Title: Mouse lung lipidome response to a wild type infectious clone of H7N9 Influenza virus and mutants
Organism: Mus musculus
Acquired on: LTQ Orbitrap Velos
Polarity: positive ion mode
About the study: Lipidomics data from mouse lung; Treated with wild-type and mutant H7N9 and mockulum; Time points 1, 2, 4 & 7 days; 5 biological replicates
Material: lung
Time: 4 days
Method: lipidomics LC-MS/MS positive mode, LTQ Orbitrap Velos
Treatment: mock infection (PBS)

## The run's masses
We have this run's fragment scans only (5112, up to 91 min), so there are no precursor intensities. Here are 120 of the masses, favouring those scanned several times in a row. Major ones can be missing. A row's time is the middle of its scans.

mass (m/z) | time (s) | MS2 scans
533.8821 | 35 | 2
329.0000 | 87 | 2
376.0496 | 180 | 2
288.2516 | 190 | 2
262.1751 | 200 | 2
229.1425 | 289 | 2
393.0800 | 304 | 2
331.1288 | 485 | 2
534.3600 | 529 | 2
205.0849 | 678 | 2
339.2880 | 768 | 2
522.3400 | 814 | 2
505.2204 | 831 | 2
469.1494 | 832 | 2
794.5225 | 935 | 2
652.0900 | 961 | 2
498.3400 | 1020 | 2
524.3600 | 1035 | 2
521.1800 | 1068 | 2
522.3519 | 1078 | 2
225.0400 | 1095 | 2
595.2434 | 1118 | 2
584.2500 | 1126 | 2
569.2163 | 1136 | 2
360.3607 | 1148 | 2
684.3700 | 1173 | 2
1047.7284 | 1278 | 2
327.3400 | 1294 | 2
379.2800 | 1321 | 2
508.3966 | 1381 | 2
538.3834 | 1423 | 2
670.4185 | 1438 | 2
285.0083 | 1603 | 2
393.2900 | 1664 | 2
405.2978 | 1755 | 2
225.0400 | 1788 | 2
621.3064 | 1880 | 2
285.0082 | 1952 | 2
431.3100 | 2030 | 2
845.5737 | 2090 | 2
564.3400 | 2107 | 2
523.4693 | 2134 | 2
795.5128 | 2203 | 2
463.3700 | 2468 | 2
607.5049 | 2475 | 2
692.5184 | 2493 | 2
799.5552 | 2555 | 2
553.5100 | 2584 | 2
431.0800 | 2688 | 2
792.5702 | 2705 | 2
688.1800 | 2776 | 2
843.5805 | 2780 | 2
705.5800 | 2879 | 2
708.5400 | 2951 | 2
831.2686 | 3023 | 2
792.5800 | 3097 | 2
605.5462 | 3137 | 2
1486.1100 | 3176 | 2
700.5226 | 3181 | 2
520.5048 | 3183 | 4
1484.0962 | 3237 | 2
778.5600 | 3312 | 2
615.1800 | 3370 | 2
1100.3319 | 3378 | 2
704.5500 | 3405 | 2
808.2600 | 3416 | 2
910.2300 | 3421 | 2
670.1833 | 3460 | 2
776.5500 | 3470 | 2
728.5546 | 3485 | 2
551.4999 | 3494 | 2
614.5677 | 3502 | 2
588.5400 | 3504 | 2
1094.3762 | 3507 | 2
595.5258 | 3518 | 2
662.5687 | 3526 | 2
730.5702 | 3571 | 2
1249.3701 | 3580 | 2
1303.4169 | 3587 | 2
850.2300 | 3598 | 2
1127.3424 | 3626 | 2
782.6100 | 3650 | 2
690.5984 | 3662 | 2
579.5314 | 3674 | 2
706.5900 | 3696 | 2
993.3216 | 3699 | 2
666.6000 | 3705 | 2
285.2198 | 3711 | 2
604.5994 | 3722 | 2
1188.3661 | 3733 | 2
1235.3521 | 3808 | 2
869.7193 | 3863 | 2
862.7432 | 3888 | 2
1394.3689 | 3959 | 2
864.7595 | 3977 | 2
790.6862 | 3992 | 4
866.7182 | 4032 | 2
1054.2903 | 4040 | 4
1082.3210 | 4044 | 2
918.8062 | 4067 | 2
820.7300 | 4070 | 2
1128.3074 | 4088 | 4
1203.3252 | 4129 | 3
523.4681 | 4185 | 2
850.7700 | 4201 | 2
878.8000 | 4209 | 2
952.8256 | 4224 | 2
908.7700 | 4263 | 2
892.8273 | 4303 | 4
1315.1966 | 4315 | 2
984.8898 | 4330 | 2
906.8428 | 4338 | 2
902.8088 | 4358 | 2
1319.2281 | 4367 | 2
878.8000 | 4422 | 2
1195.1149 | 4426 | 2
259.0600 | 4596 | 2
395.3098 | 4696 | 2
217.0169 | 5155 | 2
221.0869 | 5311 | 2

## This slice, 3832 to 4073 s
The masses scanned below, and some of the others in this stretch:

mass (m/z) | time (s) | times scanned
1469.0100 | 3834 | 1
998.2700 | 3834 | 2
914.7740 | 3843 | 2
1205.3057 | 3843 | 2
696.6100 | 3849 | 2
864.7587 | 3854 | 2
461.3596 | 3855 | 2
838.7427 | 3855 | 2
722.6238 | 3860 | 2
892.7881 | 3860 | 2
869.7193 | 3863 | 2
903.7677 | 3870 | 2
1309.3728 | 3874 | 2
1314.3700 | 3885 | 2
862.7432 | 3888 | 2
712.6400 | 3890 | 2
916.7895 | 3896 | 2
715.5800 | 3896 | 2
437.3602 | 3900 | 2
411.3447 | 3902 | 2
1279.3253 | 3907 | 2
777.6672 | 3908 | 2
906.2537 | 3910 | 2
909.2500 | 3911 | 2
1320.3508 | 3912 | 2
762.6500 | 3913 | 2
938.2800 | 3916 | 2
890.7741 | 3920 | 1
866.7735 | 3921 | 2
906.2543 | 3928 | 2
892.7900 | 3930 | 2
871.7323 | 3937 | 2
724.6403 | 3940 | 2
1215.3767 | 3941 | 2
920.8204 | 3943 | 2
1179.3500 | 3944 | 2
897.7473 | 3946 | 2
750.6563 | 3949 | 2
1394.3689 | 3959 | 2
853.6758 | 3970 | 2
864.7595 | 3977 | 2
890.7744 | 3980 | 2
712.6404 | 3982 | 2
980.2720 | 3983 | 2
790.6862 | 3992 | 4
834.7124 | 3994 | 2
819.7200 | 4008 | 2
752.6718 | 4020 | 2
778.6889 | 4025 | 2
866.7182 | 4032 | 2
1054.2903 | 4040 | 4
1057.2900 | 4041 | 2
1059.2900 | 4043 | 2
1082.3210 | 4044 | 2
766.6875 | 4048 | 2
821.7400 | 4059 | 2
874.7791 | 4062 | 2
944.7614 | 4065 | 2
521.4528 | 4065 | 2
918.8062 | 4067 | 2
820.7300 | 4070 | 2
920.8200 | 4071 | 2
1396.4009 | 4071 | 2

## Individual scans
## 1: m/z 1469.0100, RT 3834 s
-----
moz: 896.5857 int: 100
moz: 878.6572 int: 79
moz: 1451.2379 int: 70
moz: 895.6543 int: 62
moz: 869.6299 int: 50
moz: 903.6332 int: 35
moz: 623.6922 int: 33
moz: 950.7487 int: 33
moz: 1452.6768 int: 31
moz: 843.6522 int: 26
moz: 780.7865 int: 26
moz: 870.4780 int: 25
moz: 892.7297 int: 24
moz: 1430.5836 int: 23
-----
Ion formula probably C81H148NO17P2+. Much of the strong signal is not assigned to this ion.

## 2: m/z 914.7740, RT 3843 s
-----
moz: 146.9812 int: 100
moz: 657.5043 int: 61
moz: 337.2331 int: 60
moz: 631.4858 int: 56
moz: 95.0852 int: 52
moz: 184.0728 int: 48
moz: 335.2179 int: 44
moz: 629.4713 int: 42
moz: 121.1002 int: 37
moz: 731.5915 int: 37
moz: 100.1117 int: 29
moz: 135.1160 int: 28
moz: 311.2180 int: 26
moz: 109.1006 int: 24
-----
Low-mass fragments fit 135.1160 C10H15+, 121.1002 C9H13+, 109.1006 C8H13+, 100.1117 C6H14N+, 95.0852 C7H11+.

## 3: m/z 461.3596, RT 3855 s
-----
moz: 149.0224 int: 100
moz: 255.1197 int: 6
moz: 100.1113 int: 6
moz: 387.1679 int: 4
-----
Ion C29H49O4+, likely [M+H]+ of C29H48O4; structure open. Estimated probability 0.91. Likely class: Benzene and substituted derivatives.
Peaks: 149.0224: C8H5O3+
Structure candidates for C29H48O4 [M+H]+, most likely first: 16% 1-O-decyl 2-O-undecyl benzene-1,2-dicarboxylate, CCCCCCCCCCCOC(=O)c1ccccc1C(=O)OCCCCCCCCCC | 10% 2-henicosoxycarbonylbenzoic acid, CCCCCCCCCCCCCCCCCCCCCOC(=O)c1ccccc1C(=O)O | 3% 2-O-heptan-2-yl 1-O-tetradecyl benzene-1,2-dicarboxylate, CCCCCCCCCCCCCCOC(=O)c1ccccc1C(=O)OC(C)CCCCC | 71% other

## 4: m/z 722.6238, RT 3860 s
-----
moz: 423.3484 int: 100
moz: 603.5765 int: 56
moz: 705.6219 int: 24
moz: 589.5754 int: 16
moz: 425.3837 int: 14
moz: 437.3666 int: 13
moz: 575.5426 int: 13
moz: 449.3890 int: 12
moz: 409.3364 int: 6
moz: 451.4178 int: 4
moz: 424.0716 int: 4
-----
Ion formula C44H84NO6+; adduct and structure open. A better scan would help confirm this.

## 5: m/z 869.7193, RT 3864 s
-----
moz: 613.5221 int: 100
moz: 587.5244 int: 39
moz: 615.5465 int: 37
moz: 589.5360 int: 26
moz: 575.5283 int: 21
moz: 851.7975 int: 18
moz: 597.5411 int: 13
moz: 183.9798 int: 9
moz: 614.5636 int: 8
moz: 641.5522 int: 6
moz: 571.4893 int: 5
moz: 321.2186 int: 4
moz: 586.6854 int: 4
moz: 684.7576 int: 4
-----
Ion formula C53H98NaO7+; adduct and structure open. A better scan would help confirm this.

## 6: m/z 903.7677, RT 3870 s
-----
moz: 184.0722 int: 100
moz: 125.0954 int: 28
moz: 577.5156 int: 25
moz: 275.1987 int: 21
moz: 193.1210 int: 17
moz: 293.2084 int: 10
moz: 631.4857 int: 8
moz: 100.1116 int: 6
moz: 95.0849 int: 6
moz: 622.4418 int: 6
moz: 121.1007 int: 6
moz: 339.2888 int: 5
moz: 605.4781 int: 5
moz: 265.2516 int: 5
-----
Low-mass fragments fit 121.1007 C9H13+, 100.1116 C6H14N+, 95.0849 C7H11+.

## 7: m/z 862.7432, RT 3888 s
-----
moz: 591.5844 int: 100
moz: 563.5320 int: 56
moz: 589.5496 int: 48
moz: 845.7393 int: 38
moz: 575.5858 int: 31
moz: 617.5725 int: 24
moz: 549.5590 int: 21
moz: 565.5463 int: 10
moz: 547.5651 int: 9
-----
Ion formula probably C53H100NO7+. A better scan would help confirm this.

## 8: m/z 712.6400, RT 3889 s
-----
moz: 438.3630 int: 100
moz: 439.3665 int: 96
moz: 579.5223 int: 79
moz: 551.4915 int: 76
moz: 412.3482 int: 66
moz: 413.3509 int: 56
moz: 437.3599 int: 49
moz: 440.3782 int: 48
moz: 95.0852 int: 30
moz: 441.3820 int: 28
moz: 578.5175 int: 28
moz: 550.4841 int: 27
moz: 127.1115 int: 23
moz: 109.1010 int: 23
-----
Ion formula probably C43H86NO6+. A better scan would help confirm this.

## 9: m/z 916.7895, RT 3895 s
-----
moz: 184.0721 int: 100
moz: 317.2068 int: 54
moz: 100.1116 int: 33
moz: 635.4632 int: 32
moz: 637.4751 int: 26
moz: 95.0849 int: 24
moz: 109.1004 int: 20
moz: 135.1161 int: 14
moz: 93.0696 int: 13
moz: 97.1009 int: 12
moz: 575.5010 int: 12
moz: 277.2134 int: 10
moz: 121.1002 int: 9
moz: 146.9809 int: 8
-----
Low-mass fragments fit 135.1161 C10H15+, 121.1002 C9H13+, 109.1004 C8H13+, 100.1116 C6H14N+, 97.1009 C7H13+, 95.0849 C7H11+, 93.0696 C7H9+.

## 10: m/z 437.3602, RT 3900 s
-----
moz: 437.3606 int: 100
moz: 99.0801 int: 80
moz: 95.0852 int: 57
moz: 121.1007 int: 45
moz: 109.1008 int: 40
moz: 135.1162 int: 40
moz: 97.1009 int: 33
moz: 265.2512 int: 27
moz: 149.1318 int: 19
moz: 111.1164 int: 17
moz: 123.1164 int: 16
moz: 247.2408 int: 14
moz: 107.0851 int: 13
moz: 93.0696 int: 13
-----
Ion formula probably C27H49O4+.
Peaks: 93.0696: C7H9+ | 95.0852: C7H11+ | 97.1009: C7H13+ | 99.0801: C6H11O+ | 107.0851: C8H11+ | 109.1008: C8H13+ | 111.1164: C8H15+ | 121.1007: C9H13+ | 123.1164: C9H15+ | 135.1162: C10H15+ | 149.1318: C11H17+ | 247.2408: C18H31+ | 265.2512: C18H33O+ | 437.3606: C27H49O4+ precursor

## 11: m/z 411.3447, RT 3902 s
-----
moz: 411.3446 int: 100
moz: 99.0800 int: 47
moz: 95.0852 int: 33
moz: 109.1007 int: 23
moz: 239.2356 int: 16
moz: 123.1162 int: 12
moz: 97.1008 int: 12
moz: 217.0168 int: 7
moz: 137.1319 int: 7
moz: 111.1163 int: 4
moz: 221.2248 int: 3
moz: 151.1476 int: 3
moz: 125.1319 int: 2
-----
Ion formula C25H47O4+; adduct and structure open. Estimated probability 0.97. Likely class: Glycerolipids.
Peaks: 95.0852: C7H11+ | 97.1008: C7H13+ | 99.0800: C6H11O+ | 109.1007: C8H13+ | 111.1163: C8H15+ | 123.1162: C9H15+ | 125.1319: C9H17+ | 137.1319: C10H17+ | 151.1476: C11H19+ | 221.2248: C16H29+ | 239.2356: C16H31O+ | 411.3446: C25H47O4+ precursor

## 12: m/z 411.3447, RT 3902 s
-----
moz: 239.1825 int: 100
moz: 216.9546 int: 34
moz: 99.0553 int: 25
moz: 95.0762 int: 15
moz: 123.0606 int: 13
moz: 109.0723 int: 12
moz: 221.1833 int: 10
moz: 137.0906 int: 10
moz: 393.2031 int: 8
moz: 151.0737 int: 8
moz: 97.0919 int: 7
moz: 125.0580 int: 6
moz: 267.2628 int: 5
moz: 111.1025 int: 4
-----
Ion formula C25H47O4+; adduct and structure open. A better scan would help confirm this. Much of the strong signal is not assigned to this ion.

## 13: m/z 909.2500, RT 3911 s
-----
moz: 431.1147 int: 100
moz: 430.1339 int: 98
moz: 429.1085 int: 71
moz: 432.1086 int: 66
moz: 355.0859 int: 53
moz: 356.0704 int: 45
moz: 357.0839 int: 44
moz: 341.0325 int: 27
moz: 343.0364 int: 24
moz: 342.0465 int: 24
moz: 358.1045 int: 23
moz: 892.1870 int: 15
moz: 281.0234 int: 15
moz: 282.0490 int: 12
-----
Likely siloxane background ion. A better scan would help confirm this. Estimated probability 0.93.

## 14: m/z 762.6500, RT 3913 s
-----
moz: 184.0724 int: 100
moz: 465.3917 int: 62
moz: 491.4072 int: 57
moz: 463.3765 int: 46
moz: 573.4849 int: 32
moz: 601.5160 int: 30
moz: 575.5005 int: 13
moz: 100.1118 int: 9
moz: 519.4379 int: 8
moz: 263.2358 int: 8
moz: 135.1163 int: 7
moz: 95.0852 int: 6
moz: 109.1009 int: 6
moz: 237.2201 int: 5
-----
Low-mass fragments fit 135.1163 C10H15+, 109.1009 C8H13+, 100.1118 C6H14N+, 95.0852 C7H11+.

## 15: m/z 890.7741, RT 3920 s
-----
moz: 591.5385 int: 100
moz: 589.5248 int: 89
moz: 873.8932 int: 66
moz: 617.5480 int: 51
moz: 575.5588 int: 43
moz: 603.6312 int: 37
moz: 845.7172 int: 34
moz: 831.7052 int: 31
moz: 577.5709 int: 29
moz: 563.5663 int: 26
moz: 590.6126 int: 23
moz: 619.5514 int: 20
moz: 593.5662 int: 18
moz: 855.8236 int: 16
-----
Neutral losses: C2H7N to 845.7172, C3H9N to 831.7052.

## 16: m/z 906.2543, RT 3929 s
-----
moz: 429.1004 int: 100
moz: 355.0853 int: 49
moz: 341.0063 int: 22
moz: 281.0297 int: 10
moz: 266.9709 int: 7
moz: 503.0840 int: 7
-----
Likely siloxane background ion. A better scan would help confirm this. Estimated probability 0.93.

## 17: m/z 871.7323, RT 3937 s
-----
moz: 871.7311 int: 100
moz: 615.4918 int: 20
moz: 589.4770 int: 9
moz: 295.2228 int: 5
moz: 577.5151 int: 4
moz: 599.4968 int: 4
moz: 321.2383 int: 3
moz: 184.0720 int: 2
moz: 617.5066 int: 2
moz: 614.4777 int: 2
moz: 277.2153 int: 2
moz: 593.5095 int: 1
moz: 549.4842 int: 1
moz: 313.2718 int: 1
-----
Ion formula probably C53H100NaO7+.
Peaks: 277.2153: C18H29O2+ | 295.2228: C16H32NaO3+ | 313.2718: C19H37O3+ | 321.2383: C18H34NaO3+ | 589.4770: C35H66NaO5+ | 599.4968: C37H68NaO4+ | 615.4918: C37H68NaO5+ | 617.5066: C37H70NaO5+ | 871.7311: C53H100NaO7+ precursor

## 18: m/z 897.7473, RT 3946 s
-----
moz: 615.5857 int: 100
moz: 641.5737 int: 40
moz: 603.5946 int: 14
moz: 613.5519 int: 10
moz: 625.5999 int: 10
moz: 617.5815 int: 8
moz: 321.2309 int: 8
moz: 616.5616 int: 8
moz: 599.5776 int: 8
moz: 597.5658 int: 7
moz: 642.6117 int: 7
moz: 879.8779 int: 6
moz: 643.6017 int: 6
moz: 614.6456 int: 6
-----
Ion formula probably C55H102NaO7+. A better scan would help confirm this.

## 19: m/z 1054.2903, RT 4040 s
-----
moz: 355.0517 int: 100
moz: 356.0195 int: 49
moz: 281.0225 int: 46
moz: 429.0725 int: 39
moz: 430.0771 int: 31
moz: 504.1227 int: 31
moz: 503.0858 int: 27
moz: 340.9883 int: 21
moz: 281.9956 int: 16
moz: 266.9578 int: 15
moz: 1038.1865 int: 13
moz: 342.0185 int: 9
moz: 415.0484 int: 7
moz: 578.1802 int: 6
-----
Likely siloxane background ion. A better scan would help confirm this. Estimated probability 0.93.

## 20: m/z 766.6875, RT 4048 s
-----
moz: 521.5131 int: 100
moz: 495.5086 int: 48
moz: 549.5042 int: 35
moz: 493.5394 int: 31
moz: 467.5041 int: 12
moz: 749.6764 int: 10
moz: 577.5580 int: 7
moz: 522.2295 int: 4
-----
Ion formula C47H92NO6+; adduct and structure open. A better scan would help confirm this.

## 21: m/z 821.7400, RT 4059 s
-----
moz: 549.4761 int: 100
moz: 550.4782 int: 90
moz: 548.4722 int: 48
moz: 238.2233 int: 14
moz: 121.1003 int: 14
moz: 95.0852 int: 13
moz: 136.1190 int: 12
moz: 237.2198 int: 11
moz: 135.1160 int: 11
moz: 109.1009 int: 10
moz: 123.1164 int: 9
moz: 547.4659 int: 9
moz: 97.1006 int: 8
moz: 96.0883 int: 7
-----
Ion formula probably C51H98NO6+. What was isolated is the M+1 isotope of that ion.

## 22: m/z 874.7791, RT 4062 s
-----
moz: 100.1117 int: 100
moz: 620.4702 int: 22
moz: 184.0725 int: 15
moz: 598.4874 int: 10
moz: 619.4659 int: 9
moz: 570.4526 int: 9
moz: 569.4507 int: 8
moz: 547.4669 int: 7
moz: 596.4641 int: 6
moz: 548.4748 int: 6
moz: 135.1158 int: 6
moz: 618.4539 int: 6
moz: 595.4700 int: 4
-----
Ion formula probably C55H104NO6+. Estimated probability 0.54.
Peaks: 135.1158: C10H15+

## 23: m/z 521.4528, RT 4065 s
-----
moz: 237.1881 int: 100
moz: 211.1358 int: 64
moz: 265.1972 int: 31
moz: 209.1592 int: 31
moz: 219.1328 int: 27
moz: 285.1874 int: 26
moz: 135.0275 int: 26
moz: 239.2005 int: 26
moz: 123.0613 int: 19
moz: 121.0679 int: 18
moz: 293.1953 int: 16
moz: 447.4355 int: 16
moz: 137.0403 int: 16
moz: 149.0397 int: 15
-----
Ion formula C33H61O4+; adduct and structure open. A better scan would help confirm this.

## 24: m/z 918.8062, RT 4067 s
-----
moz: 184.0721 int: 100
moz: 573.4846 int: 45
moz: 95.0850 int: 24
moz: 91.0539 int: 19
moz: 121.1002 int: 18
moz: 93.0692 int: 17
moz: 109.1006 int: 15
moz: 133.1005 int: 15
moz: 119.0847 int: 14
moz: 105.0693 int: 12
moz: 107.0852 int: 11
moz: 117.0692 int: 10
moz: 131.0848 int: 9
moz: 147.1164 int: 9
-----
Low-mass fragments fit 147.1164 C11H15+, 133.1005 C10H13+, 131.0848 C10H11+, 121.1002 C9H13+, 119.0847 C9H11+, 117.0692 C9H9+, 109.1006 C8H13+, 107.0852 C8H11+, 105.0693 C8H9+, 95.0850 C7H11+, 93.0692 C7H9+, 91.0539 C7H7+. Possible markers: 91.0539 (benzyl or tropylium).

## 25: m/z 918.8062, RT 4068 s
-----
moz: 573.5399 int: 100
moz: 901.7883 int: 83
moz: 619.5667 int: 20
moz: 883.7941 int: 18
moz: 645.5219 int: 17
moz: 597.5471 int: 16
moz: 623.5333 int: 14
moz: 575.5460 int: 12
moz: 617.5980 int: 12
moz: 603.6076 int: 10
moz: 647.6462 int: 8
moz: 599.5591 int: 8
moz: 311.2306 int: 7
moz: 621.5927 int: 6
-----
Ion formula probably C57H108NO7+. Another ion of the same compound would help confirm this.

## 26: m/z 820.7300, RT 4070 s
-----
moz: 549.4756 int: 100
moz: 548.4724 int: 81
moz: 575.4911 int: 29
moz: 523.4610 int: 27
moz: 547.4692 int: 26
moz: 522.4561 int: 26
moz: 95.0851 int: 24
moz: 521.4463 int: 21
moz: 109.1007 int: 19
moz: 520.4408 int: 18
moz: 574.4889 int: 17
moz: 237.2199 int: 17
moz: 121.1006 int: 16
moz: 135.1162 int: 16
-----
Ion formula probably C51H98NO6+. A better scan would help confirm this. Estimated probability 0.52.
Peaks: 95.0851: C7H11+ | 109.1007: C8H13+ | 121.1006: C9H13+ | 135.1162: C10H15+ | 237.2199: C16H29O+ | 547.4692: C35H63O4+ | 549.4756: C34H63NO4+• | 575.4911: C36H65NO4+•

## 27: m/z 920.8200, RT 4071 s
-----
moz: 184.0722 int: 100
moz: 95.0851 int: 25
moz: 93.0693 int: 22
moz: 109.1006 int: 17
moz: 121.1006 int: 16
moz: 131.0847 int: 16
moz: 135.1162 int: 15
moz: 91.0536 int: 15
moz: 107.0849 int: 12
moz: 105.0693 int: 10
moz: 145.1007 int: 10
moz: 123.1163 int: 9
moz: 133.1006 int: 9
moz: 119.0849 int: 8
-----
Low-mass fragments fit 145.1007 C11H13+, 135.1162 C10H15+, 133.1006 C10H13+, 131.0847 C10H11+, 123.1163 C9H15+, 121.1006 C9H13+, 119.0849 C9H11+, 109.1006 C8H13+, 107.0849 C8H11+, 105.0693 C8H9+, 95.0851 C7H11+, 93.0693 C7H9+, 91.0536 C7H7+.

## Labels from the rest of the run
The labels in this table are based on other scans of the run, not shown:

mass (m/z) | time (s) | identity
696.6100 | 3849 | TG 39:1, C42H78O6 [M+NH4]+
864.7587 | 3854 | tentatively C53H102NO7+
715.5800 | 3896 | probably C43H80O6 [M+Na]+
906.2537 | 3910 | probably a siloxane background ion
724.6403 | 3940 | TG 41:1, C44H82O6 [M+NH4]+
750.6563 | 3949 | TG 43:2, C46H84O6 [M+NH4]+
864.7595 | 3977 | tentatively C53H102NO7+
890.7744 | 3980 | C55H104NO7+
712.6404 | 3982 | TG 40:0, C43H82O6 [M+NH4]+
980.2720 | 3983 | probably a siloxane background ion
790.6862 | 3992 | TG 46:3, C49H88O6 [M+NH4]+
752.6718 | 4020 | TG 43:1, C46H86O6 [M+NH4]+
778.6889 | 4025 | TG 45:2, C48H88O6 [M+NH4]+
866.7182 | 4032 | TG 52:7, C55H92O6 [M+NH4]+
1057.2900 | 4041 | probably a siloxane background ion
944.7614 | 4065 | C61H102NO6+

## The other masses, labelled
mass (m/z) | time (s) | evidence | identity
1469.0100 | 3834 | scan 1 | tentatively C81H148NO17P2+ (the spectrum may be mixed)
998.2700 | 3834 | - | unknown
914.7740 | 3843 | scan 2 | unknown
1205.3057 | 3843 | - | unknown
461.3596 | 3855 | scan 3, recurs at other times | probably C29H48O4 [M+H]+ (perhaps background, or a peak's tail)
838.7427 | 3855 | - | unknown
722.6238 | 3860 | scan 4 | probably C44H84NO6+
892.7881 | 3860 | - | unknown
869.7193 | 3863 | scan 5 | probably C53H98NaO7+
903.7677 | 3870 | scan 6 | unknown
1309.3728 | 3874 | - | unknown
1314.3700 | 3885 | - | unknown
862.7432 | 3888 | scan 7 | tentatively C53H100NO7+
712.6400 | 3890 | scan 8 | tentatively C43H86NO6+
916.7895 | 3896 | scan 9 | unknown
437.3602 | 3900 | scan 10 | tentatively C27H49O4+
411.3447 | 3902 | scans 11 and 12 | C25H47O4+
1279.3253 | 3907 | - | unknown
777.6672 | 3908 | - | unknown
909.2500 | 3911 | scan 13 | probably a siloxane background ion
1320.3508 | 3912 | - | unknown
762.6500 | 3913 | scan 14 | unknown
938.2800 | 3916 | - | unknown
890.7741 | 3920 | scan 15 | unknown
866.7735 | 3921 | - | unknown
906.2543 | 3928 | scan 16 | probably a siloxane background ion
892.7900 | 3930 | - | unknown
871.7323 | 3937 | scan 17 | tentatively C53H100NaO7+
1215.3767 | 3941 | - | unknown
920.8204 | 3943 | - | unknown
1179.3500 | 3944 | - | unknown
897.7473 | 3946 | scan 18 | tentatively C55H102NaO7+
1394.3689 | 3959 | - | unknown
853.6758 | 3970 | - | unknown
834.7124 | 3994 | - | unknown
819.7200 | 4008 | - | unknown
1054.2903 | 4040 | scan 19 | probably a siloxane background ion
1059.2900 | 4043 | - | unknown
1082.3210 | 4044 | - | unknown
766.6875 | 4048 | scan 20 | probably C47H92NO6+
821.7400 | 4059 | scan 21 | perhaps an isotope peak of C51H98NO6+
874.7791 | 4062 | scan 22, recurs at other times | tentatively C55H104NO6+ (perhaps background, or a peak's tail)
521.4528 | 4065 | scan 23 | probably C33H61O4+
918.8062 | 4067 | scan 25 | tentatively C57H108NO7+
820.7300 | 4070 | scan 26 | tentatively C51H98NO6+
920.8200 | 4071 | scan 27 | unknown
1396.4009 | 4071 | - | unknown